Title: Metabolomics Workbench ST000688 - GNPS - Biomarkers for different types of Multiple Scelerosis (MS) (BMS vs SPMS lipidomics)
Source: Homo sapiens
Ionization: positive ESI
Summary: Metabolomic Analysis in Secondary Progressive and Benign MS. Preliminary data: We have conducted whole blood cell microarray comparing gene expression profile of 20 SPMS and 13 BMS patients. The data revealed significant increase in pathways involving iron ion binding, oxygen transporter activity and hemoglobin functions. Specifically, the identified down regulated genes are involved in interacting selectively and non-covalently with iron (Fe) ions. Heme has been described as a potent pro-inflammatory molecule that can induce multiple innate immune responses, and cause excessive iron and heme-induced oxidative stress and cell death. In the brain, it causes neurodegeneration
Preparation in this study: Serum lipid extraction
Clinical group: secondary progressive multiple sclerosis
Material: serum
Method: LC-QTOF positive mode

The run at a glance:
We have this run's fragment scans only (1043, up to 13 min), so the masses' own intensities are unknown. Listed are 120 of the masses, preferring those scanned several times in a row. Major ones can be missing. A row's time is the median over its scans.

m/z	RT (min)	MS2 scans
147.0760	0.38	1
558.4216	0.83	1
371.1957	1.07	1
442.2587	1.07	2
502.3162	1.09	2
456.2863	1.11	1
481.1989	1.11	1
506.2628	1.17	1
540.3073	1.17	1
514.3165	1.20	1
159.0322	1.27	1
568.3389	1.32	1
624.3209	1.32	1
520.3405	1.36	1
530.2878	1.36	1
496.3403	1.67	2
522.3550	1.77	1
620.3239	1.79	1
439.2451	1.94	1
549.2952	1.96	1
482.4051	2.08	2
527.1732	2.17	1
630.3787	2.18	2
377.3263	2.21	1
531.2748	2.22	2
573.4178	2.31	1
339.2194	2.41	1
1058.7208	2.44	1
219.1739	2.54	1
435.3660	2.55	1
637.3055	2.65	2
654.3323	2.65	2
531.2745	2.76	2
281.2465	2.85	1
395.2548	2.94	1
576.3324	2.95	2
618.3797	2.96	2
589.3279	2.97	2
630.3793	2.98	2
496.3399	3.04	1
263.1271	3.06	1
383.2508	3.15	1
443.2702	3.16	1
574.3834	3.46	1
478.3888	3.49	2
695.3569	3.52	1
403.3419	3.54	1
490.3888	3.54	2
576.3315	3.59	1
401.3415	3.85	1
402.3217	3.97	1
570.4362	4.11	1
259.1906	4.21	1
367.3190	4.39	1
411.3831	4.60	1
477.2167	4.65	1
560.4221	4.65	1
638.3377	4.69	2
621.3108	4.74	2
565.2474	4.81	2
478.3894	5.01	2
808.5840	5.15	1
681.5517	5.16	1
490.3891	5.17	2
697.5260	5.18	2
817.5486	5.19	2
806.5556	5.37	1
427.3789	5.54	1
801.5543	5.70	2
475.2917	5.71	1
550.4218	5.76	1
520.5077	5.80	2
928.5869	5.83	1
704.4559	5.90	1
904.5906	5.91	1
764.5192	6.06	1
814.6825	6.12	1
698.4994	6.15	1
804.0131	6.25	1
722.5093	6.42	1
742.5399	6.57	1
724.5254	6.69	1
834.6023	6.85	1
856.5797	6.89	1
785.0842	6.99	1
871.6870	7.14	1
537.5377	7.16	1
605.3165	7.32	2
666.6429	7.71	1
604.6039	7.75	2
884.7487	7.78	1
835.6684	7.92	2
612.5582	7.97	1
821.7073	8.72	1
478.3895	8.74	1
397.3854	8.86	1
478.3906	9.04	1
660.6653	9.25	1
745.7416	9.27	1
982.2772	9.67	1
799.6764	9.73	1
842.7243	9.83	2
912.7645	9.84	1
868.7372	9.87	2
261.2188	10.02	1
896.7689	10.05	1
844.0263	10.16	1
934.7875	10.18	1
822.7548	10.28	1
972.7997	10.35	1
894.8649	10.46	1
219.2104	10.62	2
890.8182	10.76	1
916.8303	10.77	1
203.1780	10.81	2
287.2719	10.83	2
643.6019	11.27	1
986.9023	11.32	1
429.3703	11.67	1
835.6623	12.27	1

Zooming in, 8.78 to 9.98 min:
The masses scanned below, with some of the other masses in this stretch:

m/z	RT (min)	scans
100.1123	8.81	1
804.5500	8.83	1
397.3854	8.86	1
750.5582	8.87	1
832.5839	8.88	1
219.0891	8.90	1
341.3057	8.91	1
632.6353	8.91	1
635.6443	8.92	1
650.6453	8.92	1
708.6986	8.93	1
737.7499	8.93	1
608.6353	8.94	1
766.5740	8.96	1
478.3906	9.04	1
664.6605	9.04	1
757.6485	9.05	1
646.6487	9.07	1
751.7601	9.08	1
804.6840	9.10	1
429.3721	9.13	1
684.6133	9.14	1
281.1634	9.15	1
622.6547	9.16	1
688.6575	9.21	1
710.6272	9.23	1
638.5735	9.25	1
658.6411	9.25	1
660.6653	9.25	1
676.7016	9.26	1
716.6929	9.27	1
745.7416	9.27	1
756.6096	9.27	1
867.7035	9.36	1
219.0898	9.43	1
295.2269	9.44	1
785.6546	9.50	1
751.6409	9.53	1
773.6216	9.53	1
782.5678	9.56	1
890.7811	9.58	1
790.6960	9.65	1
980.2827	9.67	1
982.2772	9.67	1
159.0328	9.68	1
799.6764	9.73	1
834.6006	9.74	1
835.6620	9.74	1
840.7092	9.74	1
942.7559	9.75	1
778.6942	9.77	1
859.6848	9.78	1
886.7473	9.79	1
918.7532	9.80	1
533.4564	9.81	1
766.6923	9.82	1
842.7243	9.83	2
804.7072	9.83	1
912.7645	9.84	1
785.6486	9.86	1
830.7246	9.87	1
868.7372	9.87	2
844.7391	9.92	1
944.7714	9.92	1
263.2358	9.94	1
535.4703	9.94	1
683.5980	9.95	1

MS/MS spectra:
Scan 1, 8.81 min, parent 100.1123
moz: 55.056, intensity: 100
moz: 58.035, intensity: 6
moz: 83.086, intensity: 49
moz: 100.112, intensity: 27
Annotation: Composition C6H14N+; not identified further. A better scan would help confirm this. Some main peaks are unassigned, so the spectrum may be mixed.

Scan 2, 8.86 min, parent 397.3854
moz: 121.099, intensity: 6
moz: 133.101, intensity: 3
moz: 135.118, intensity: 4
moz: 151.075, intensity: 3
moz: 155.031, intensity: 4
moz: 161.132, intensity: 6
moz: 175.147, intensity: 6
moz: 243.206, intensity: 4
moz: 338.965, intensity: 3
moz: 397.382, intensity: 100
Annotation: Low-mass fragments fit 161.132 C12H17+, 133.101 C10H13+.

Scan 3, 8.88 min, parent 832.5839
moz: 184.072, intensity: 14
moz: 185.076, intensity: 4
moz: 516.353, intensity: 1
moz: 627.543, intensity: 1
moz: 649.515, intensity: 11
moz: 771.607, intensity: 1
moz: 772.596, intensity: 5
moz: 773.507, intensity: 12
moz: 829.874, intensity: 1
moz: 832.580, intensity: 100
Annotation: Likely formula C48H82NO8P ([M+H]+, ion C48H83NO8P+). Likely class: Glycerophospholipids.
Assigned peaks:
- m/z 184.072 C5H15NO4P+
- m/z 773.507 C45H74O8P+ (loss of C3H9N)
- m/z 832.580 C48H83NO8P+ (precursor)

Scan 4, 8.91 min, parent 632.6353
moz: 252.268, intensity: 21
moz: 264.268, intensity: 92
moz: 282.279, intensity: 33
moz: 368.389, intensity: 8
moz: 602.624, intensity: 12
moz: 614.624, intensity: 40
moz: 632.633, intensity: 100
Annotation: Composition C42H82NO2+; not identified further. Likely class: Sphingolipids.
Assigned peaks:
- m/z 252.268 C17H34N+
- m/z 264.268 C18H34N+
- m/z 282.279 C18H36NO+
- m/z 368.389 C24H50NO+
- m/z 602.624 C41H80NO+ (loss of CH2O)
- m/z 614.624 C42H80NO+ (loss of H2O)
- m/z 632.633 C42H82NO2+ (precursor)

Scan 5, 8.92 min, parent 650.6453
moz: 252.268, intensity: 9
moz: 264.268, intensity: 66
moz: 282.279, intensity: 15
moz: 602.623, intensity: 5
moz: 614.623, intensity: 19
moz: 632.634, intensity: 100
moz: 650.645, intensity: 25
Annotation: [M+H]+ of Cer 18:1;O2/24:0, C42H83NO3 (rule-based lipid annotation).
Assigned peaks:
- m/z 252.268 C17H34N+
- m/z 264.268 C18H34N+
- m/z 282.279 C18H36NO+
- m/z 602.623 C41H80NO+ (loss of CH4O2)
- m/z 614.623 C42H80NO+ (loss of 2 H2O)
- m/z 632.634 C42H82NO2+ (loss of H2O)
- m/z 650.645 C42H84NO3+ (precursor)

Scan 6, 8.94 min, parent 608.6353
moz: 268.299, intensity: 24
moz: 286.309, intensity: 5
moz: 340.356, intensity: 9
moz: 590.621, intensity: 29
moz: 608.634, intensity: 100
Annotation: Likely formula C40H81NO2 ([M+H]+, ion C40H82NO2+). Likely class: Fatty Acyls.
Assigned peaks:
- m/z 268.299 C18H38N+
- m/z 286.309 C18H40NO+
- m/z 340.356 C22H46NO+
- m/z 590.621 C40H80NO+ (loss of H2O)
- m/z 608.634 C40H82NO2+ (precursor)

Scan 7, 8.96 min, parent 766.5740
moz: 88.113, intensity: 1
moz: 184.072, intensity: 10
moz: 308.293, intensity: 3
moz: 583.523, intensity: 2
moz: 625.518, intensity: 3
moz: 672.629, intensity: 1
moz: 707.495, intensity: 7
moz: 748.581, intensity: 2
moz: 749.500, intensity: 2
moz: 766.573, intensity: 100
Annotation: Composition C44H81NO7P+; not identified further. Likely class: Glycerophospholipids.
Assigned peaks:
- m/z 88.113 C5H14N+
- m/z 184.072 C5H15NO4P+
- m/z 308.293 C20H38NO+
- m/z 707.495 C41H72O7P+ (loss of C3H9N)
- m/z 766.573 C44H81NO7P+ (precursor)

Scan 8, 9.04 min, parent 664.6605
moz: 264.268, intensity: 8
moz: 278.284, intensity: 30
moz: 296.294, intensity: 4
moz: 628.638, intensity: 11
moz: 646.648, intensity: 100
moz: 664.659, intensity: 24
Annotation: Composition C43H86NO3+; not identified further. Likely class: Sphingolipids.
Assigned peaks:
- m/z 264.268 C18H34N+
- m/z 278.284 C19H36N+
- m/z 296.294 C19H38NO+
- m/z 628.638 C43H82NO+ (loss of 2 H2O)
- m/z 646.648 C43H84NO2+ (loss of H2O)
- m/z 664.659 C43H86NO3+ (precursor)

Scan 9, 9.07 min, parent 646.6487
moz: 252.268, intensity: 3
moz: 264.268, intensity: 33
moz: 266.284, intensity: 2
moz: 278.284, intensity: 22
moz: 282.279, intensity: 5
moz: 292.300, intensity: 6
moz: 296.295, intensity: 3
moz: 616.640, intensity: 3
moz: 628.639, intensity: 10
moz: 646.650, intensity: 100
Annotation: Composition C43H84NO2+; not identified further. Likely class: Sphingolipids.
Assigned peaks:
- m/z 252.268 C17H34N+
- m/z 264.268 C18H34N+
- m/z 266.284 C18H36N+
- m/z 278.284 C19H36N+
- m/z 282.279 C18H36NO+
- m/z 292.300 C20H38N+
- m/z 296.295 C19H38NO+
- m/z 616.640 C42H82NO+ (loss of CH2O)
- m/z 628.639 C43H82NO+ (loss of H2O)
- m/z 646.650 C43H84NO2+ (precursor)

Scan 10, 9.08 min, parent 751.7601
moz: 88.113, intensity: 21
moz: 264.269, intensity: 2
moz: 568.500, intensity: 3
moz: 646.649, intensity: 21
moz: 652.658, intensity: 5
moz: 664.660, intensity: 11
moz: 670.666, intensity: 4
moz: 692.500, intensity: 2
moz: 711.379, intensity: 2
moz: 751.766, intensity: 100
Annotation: Low-mass fragments fit 88.113 C5H14N+. Formula candidates: C48H99N2O3+ 0.09.

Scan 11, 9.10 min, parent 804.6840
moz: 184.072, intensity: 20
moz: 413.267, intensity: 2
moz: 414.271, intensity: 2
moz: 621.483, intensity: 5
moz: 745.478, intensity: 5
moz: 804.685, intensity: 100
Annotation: Level 3: PC O-38:0 | C46H94NO7P | [M+H]+.
Assigned peaks:
- m/z 184.072 C5H15NO4P+
- m/z 621.483 C34H70O7P+
- m/z 804.685 C46H95NO7P+ (precursor)

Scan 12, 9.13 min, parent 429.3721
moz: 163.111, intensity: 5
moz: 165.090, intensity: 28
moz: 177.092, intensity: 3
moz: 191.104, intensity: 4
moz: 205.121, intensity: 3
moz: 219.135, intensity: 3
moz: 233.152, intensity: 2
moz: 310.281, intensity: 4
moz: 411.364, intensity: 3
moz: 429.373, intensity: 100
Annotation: Composition C29H49O2+; not identified further.
Assigned peaks:
- m/z 163.111 C11H15O+
- m/z 165.090 C10H13O2+
- m/z 177.092 C11H13O2+
- m/z 205.121 C13H17O2+
- m/z 233.152 C15H21O2+
- m/z 429.373 C29H49O2+ (precursor)
Candidates for C29H48O2 [M+H]+, with the chance of each:
- CC(=CCCC(C)CCCC1(C)CCc2c(C)c(O)c(C)c(C)c2O1)CCCC(C)C (27%)
- C=C(C)C(CCC(C)CCCC(C)C)CCC1(C)CCc2c(C)c(O)c(C)c(C)c2O1 (8%)
- Stigmastane-3,6-dione, CCC(CCC(C)C1CCC2C3CC(=O)C4CC(=O)CCC4(C)C3CCC12C)C(C)C (5%)
- other (60%)

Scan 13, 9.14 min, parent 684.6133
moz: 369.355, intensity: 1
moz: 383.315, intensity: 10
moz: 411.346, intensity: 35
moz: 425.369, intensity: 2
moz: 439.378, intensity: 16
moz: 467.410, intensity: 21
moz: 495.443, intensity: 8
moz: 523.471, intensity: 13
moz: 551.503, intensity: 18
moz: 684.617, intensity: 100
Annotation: Level 3: TG 38:0 | C41H78O6 | [M+NH4]+.
Assigned peaks:
- m/z 383.315 C23H43O4+
- m/z 411.346 C25H47O4+
- m/z 439.378 C27H51O4+
- m/z 467.410 C29H55O4+
- m/z 523.471 C33H63O4+
- m/z 551.503 C35H67O4+
- m/z 684.617 C41H82NO6+ (precursor)

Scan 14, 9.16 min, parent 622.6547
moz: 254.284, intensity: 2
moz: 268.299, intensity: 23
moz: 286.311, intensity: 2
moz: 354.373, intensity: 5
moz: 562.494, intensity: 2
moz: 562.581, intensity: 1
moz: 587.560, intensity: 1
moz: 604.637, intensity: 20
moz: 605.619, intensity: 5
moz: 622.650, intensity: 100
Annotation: Likely formula C41H83NO2 ([M+H]+, ion C41H84NO2+). Likely class: Fatty Acyls.
Assigned peaks:
- m/z 254.284 C17H36N+
- m/z 268.299 C18H38N+
- m/z 286.311 C18H40NO+
- m/z 354.373 C23H48NO+
- m/z 604.637 C41H82NO+ (loss of H2O)
- m/z 605.619 C41H81O2+ (loss of NH3)
- m/z 622.650 C41H84NO2+ (precursor)
Candidates for C41H83NO2 [M+H]+, with the chance of each:
- CCCCCCCCCCCCCCCCCCCCCCC(=O)NC(C)C(O)CCCCCCCCCCCCCCC (in silico) (19%)
- other (81%)

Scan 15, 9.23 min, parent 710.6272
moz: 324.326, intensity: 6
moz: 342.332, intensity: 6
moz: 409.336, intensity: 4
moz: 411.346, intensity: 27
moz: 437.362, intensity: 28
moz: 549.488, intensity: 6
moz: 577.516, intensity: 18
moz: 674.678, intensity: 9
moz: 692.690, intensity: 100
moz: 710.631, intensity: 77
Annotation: [M+NH4]+ of TG 40:1, C43H80O6 (rule-based lipid annotation).
Assigned peaks:
- m/z 324.326 C21H42NO+
- m/z 411.346 C25H47O4+
- m/z 437.362 C27H49O4+
- m/z 549.488 C35H65O4+
- m/z 577.516 C37H69O4+
- m/z 710.631 C43H84NO6+ (precursor)

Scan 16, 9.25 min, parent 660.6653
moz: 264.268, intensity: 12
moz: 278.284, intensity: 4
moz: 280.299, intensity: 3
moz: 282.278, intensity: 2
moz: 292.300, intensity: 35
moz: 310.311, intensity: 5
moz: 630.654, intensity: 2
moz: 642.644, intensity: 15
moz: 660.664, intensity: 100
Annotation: Level 3: Cer 44:1;O2 | C44H87NO3 | [M+H-H2O]+.
Assigned peaks:
- m/z 264.268 C18H34N+
- m/z 278.284 C19H36N+
- m/z 280.299 C19H38N+
- m/z 282.278 C18H36NO+
- m/z 292.300 C20H38N+
- m/z 310.311 C20H40NO+
- m/z 630.654 C43H84NO+ (loss of CH2O)
- m/z 660.664 C44H86NO2+ (precursor)

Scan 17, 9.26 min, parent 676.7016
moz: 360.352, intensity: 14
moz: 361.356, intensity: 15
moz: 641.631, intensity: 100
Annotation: Reads as inorganic or metal-containing ion.

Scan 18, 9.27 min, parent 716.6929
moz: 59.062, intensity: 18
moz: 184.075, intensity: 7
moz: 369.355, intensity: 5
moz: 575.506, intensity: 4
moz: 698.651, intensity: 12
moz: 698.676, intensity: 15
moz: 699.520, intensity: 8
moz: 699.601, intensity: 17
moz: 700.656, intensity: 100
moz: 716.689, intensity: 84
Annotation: Formula candidates: C47H90NO3+ 0.57. Assuming C47H90NO3+: peaks explained: 700.656 C46H86NO3+, 698.676 C47H88NO2+.

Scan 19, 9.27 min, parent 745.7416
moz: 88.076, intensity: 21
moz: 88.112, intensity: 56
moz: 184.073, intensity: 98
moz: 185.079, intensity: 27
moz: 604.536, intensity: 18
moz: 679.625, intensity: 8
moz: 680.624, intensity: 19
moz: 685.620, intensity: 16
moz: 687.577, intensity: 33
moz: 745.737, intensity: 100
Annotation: Low-mass fragments fit 88.112 C5H14N+, 88.076 C4H10NO+.

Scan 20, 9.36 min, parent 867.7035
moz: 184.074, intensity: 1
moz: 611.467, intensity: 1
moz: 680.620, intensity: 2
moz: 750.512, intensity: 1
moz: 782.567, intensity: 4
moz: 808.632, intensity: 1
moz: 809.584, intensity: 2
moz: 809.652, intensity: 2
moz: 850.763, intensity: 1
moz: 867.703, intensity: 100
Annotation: Tentative composition C53H96NaO7+. Another ion of the same compound would help confirm this.

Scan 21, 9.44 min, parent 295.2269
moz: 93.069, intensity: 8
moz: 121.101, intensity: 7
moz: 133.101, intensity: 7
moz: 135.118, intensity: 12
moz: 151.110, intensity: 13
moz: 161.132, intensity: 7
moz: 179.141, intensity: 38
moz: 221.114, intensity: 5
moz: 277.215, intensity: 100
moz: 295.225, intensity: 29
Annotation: Likely formula C18H30O3 ([M+H]+, ion C18H31O3+).
Assigned peaks:
- m/z 93.069 C7H9+
- m/z 121.101 C9H13+
- m/z 133.101 C10H13+
- m/z 135.118 C10H15+
- m/z 161.132 C12H17+
- m/z 179.141 C12H19O+
- m/z 277.215 C18H29O2+ (loss of H2O)
- m/z 295.225 C18H31O3+ (precursor)

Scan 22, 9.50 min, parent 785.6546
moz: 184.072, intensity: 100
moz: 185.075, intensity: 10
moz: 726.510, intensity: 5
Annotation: Lipid: SM 40:2;O2 (C45H89N2O6P, [M+H]+).
Assigned peaks:
- m/z 184.072 C5H15NO4P+

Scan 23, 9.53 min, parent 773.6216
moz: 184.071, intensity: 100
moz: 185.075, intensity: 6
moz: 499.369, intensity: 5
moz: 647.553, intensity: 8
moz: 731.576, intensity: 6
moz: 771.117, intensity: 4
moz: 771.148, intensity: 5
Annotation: A weak lead: PC O-36:2, C44H86NO7P, [M+H]+. What was isolated is the M+1 isotope of that ion.

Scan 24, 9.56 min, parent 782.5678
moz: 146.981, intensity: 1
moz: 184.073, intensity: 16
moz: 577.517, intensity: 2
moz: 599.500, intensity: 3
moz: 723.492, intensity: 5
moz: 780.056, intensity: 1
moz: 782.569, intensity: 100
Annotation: Composition C42H82NNaO8P+; not identified further. Likely class: Glycerophospholipids.
Assigned peaks:
- m/z 146.981 C2H5NaO4P+
- m/z 723.492 C39H73NaO8P+ (loss of C3H9N)
- m/z 782.569 C42H82NNaO8P+ (precursor)

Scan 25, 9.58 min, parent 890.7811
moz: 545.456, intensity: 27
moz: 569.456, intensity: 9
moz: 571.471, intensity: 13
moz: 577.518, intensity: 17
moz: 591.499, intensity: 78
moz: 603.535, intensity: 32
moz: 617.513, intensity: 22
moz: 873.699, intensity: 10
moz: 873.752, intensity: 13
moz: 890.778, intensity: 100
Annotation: Likely formula C55H100O7 ([M+NH4]+, ion C55H104NO7+). Likely class: Glycerolipids.
Assigned peaks:
- m/z 545.456 C35H61O4+
- m/z 577.518 C37H69O4+
- m/z 591.499 C37H67O5+
- m/z 603.535 C39H71O4+
- m/z 617.513 C39H69O5+
- m/z 873.752 C55H101O7+ (loss of NH3)
- m/z 890.778 C55H104NO7+ (precursor)

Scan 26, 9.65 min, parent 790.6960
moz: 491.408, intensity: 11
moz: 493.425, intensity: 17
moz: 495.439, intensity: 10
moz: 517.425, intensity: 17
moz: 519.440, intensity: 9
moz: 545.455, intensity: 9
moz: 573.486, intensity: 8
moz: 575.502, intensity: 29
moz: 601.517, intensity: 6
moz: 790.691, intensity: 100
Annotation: Level 3: TG 46:3 | C49H88O6 | [M+NH4]+.
Assigned peaks:
- m/z 491.408 C31H55O4+
- m/z 493.425 C31H57O4+
- m/z 495.439 C31H59O4+
- m/z 517.425 C33H57O4+
- m/z 519.440 C33H59O4+
- m/z 545.455 C35H61O4+
- m/z 573.486 C37H65O4+
- m/z 575.502 C37H67O4+
- m/z 601.517 C39H69O4+
- m/z 790.691 C49H92NO6+ (precursor)

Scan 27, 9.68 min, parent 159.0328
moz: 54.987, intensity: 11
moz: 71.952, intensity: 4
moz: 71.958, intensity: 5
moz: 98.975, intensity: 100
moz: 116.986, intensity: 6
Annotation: Reads as inorganic or metal-containing ion.

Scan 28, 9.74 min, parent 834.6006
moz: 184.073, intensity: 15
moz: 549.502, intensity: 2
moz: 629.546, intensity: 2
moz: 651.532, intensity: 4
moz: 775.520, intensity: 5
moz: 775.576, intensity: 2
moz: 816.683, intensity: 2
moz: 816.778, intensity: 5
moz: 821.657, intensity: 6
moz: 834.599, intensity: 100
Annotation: Likely formula C48H84NO8P ([M+H]+, ion C48H85NO8P+). Likely class: Glycerophospholipids.
Assigned peaks:
- m/z 184.073 C5H15NO4P+
- m/z 629.546 C41H73O4+
- m/z 775.520 C45H76O8P+ (loss of C3H9N)
- m/z 834.599 C48H85NO8P+ (precursor)

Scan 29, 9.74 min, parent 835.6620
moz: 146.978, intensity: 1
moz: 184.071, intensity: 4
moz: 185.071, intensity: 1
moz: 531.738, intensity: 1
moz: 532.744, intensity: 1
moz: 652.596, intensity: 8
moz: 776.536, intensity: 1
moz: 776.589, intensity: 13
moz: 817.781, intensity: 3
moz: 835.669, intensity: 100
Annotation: [M+Na]+ of SM 42:2;O2, C47H93N2O6P.
Assigned peaks:
- m/z 776.589 C44H84NNaO6P+ (loss of C3H9N)
- m/z 835.669 C47H93N2NaO6P+ (precursor)

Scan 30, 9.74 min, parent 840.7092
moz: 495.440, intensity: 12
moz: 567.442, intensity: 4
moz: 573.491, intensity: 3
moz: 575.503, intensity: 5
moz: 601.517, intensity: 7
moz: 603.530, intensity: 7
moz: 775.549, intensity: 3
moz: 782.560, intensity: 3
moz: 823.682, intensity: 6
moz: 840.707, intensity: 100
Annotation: Composition C53H94NO6+; not identified further. Likely class: Glycerolipids.
Assigned peaks:
- m/z 495.440 C31H59O4+
- m/z 567.442 C37H59O4+
- m/z 575.503 C37H67O4+
- m/z 601.517 C39H69O4+
- m/z 603.530 C39H71O4+
- m/z 823.682 C53H91O6+ (loss of NH3)
- m/z 840.707 C53H94NO6+ (precursor)

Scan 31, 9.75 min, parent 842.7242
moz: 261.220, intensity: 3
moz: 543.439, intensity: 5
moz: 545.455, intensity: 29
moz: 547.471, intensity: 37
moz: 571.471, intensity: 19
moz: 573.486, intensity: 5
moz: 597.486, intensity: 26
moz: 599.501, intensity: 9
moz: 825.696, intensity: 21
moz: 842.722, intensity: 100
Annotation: triacylglycerol; TG 50:5; C53H92O6; [M+NH4]+.
Assigned peaks:
- m/z 261.220 C18H29O+
- m/z 543.439 C35H59O4+
- m/z 545.455 C35H61O4+
- m/z 547.471 C35H63O4+
- m/z 571.471 C37H63O4+
- m/z 573.486 C37H65O4+
- m/z 597.486 C39H65O4+
- m/z 599.501 C39H67O4+
- m/z 825.696 C53H93O6+ (loss of NH3)
- m/z 842.722 C53H96NO6+ (precursor)

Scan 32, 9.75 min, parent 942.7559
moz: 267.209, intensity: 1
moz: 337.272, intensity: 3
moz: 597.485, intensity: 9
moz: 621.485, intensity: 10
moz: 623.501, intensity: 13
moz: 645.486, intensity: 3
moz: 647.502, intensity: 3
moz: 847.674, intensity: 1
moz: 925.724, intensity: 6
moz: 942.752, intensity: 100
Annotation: [M+NH4]+ of TG 58:11, C61H96O6 (rule-based lipid annotation).
Assigned peaks:
- m/z 267.209 C20H27+
- m/z 337.272 C21H37O3+
- m/z 597.485 C39H65O4+
- m/z 621.485 C41H65O4+
- m/z 623.501 C41H67O4+
- m/z 645.486 C43H65O4+
- m/z 647.502 C43H67O4+
- m/z 847.674 C55H91O6+ (loss of C6H9N)
- m/z 925.724 C61H97O6+ (loss of NH3)
- m/z 942.752 C61H100NO6+ (precursor)

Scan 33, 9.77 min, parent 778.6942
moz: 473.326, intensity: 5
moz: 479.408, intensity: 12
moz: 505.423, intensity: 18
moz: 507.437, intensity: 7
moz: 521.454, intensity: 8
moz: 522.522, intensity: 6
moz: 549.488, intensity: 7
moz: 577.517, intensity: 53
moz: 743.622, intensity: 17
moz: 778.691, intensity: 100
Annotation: [M+NH4]+ of TG 45:2, C48H88O6 (rule-based lipid annotation).
Assigned peaks:
- m/z 479.408 C30H55O4+
- m/z 505.423 C32H57O4+
- m/z 507.437 C32H59O4+
- m/z 521.454 C33H61O4+
- m/z 522.522 C34H68NO2+
- m/z 549.488 C35H65O4+
- m/z 577.517 C37H69O4+
- m/z 778.691 C48H92NO6+ (precursor)

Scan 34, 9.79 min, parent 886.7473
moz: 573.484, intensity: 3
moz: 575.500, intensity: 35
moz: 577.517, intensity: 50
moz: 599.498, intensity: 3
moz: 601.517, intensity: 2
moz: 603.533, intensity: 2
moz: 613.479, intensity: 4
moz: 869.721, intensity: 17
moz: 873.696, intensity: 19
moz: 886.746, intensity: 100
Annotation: Tentative composition C55H100NO7+.
Assigned peaks:
- m/z 573.484 C37H65O4+
- m/z 575.500 C37H67O4+
- m/z 577.517 C37H69O4+
- m/z 599.498 C39H67O4+
- m/z 601.517 C39H69O4+
- m/z 603.533 C39H71O4+
- m/z 613.479 C39H65O5+
- m/z 869.721 C55H97O7+ (loss of NH3)
- m/z 886.746 C55H100NO7+ (precursor)

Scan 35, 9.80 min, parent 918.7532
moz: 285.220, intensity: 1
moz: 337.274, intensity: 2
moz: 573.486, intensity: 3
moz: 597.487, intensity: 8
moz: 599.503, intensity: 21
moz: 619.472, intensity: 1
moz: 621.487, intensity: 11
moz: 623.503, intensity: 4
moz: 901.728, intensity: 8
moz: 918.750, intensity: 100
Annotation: [M+NH4]+ of TG 56:9, C59H96O6 (rule-based lipid annotation).
Assigned peaks:
- m/z 285.220 C20H29O+
- m/z 337.274 C21H37O3+
- m/z 573.486 C37H65O4+
- m/z 597.487 C39H65O4+
- m/z 599.503 C39H67O4+
- m/z 619.472 C41H63O4+
- m/z 621.487 C41H65O4+
- m/z 623.503 C41H67O4+
- m/z 901.728 C59H97O6+ (loss of NH3)
- m/z 918.750 C59H100NO6+ (precursor)

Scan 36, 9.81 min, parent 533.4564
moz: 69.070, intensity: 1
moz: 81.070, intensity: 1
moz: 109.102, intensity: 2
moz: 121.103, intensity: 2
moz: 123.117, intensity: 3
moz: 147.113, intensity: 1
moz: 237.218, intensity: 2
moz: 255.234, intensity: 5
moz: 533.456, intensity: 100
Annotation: Low-mass fragments fit 123.117 C9H15+, 109.102 C8H13+, 81.070 C6H9+, 69.070 C5H9+.

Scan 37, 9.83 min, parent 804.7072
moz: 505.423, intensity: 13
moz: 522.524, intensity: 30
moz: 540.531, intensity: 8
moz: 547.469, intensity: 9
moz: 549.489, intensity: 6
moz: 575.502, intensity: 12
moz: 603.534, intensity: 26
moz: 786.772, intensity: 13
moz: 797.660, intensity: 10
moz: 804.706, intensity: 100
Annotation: Tentative composition C50H94NO6+.
Assigned peaks:
- m/z 505.423 C32H57O4+
- m/z 522.524 C34H68NO2+
- m/z 540.531 C34H70NO3+
- m/z 547.469 C35H63O4+
- m/z 549.489 C35H65O4+
- m/z 575.502 C37H67O4+
- m/z 603.534 C39H71O4+
- m/z 804.706 C50H94NO6+ (precursor)

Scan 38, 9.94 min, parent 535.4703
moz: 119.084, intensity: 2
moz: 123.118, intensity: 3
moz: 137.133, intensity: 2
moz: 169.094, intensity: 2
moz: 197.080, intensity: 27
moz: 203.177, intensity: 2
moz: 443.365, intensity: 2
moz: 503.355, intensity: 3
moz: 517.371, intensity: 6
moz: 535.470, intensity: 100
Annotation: Formula candidates: C34H63O4+ 0.51. The first would be C34H62O4 as [M+H]+. Assuming C34H63O4+: assigned product ions: 203.177 C15H23+, 197.080 C10H13O4+, 137.133 C10H17+, 119.084 C9H11+.

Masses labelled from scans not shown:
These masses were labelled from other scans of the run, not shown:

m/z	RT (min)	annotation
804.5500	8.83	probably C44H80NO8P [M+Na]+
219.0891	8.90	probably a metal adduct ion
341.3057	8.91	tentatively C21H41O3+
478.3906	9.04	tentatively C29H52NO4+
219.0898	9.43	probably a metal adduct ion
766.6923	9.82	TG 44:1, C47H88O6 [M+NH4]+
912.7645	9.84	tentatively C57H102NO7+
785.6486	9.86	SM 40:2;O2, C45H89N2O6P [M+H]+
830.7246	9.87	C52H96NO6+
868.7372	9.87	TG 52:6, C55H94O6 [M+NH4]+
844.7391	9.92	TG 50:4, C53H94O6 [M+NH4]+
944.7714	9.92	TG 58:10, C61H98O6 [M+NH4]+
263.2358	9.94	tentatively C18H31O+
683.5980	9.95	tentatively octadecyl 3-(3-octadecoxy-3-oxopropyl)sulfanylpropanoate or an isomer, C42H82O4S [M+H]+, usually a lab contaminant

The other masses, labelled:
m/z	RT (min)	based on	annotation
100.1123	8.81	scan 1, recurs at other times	probably C6H14N+ (the spectrum may be mixed) (perhaps background, or a peak's tail)
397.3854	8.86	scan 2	unlabelled
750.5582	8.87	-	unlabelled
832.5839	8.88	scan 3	probably C48H82NO8P [M+H]+
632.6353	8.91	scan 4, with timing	probably [M+H-H2O]+ of the molecule that gives 650.6453 (Cer 18:1;O2/24:0)
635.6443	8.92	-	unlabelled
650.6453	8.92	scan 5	Cer 18:1;O2/24:0, C42H83NO3 [M+H]+
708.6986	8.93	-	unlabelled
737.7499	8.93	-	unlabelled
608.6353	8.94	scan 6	probably C40H81NO2 [M+H]+
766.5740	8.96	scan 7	C44H81NO7P+
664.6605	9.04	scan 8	C43H86NO3+
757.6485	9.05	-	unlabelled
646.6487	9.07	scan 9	C43H84NO2+
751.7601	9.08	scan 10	unlabelled
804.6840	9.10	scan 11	PC O-38:0, C46H94NO7P [M+H]+
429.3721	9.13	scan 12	C29H49O2+
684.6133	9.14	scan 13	TG 38:0, C41H78O6 [M+NH4]+
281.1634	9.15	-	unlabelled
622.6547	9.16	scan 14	probably C41H83NO2 [M+H]+
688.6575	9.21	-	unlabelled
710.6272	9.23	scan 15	TG 40:1, C43H80O6 [M+NH4]+
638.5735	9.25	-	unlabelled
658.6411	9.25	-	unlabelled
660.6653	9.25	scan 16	Cer 44:1;O2, C44H87NO3 [M+H-H2O]+
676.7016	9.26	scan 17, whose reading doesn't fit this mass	unlabelled
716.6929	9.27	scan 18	unlabelled
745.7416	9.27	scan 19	unlabelled
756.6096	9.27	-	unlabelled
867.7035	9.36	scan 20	tentatively C53H96NaO7+
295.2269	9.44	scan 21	probably C18H30O3 [M+H]+
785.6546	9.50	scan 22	SM 40:2;O2, C45H89N2O6P [M+H]+
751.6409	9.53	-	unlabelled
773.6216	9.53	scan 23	perhaps an isotope peak of C44H87NO7P+
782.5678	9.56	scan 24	C42H82NNaO8P+
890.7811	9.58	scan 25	probably C55H100O7 [M+NH4]+
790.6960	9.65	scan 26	TG 46:3, C49H88O6 [M+NH4]+
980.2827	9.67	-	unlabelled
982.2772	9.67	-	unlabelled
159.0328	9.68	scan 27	probably an inorganic or metal-containing ion
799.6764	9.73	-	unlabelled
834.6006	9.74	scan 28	probably C48H84NO8P [M+H]+
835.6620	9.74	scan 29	SM 42:2;O2, C47H93N2O6P [M+Na]+
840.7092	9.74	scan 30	C53H94NO6+
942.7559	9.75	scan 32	TG 58:11, C61H96O6 [M+NH4]+
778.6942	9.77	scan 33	TG 45:2, C48H88O6 [M+NH4]+
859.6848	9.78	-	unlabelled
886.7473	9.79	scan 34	tentatively C55H100NO7+
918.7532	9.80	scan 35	TG 56:9, C59H96O6 [M+NH4]+
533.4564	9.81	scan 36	unlabelled
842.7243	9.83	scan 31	TG 50:5, C53H92O6 [M+NH4]+
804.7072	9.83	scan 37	tentatively C50H94NO6+
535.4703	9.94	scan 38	unlabelled

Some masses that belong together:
- At 8.92 min, 2 masses probably come from one molecule, Cer 18:1;O2/24:0 (C42H83NO3): 650.6453 [M+H]+ and 632.6353 [M+H-H2O]+.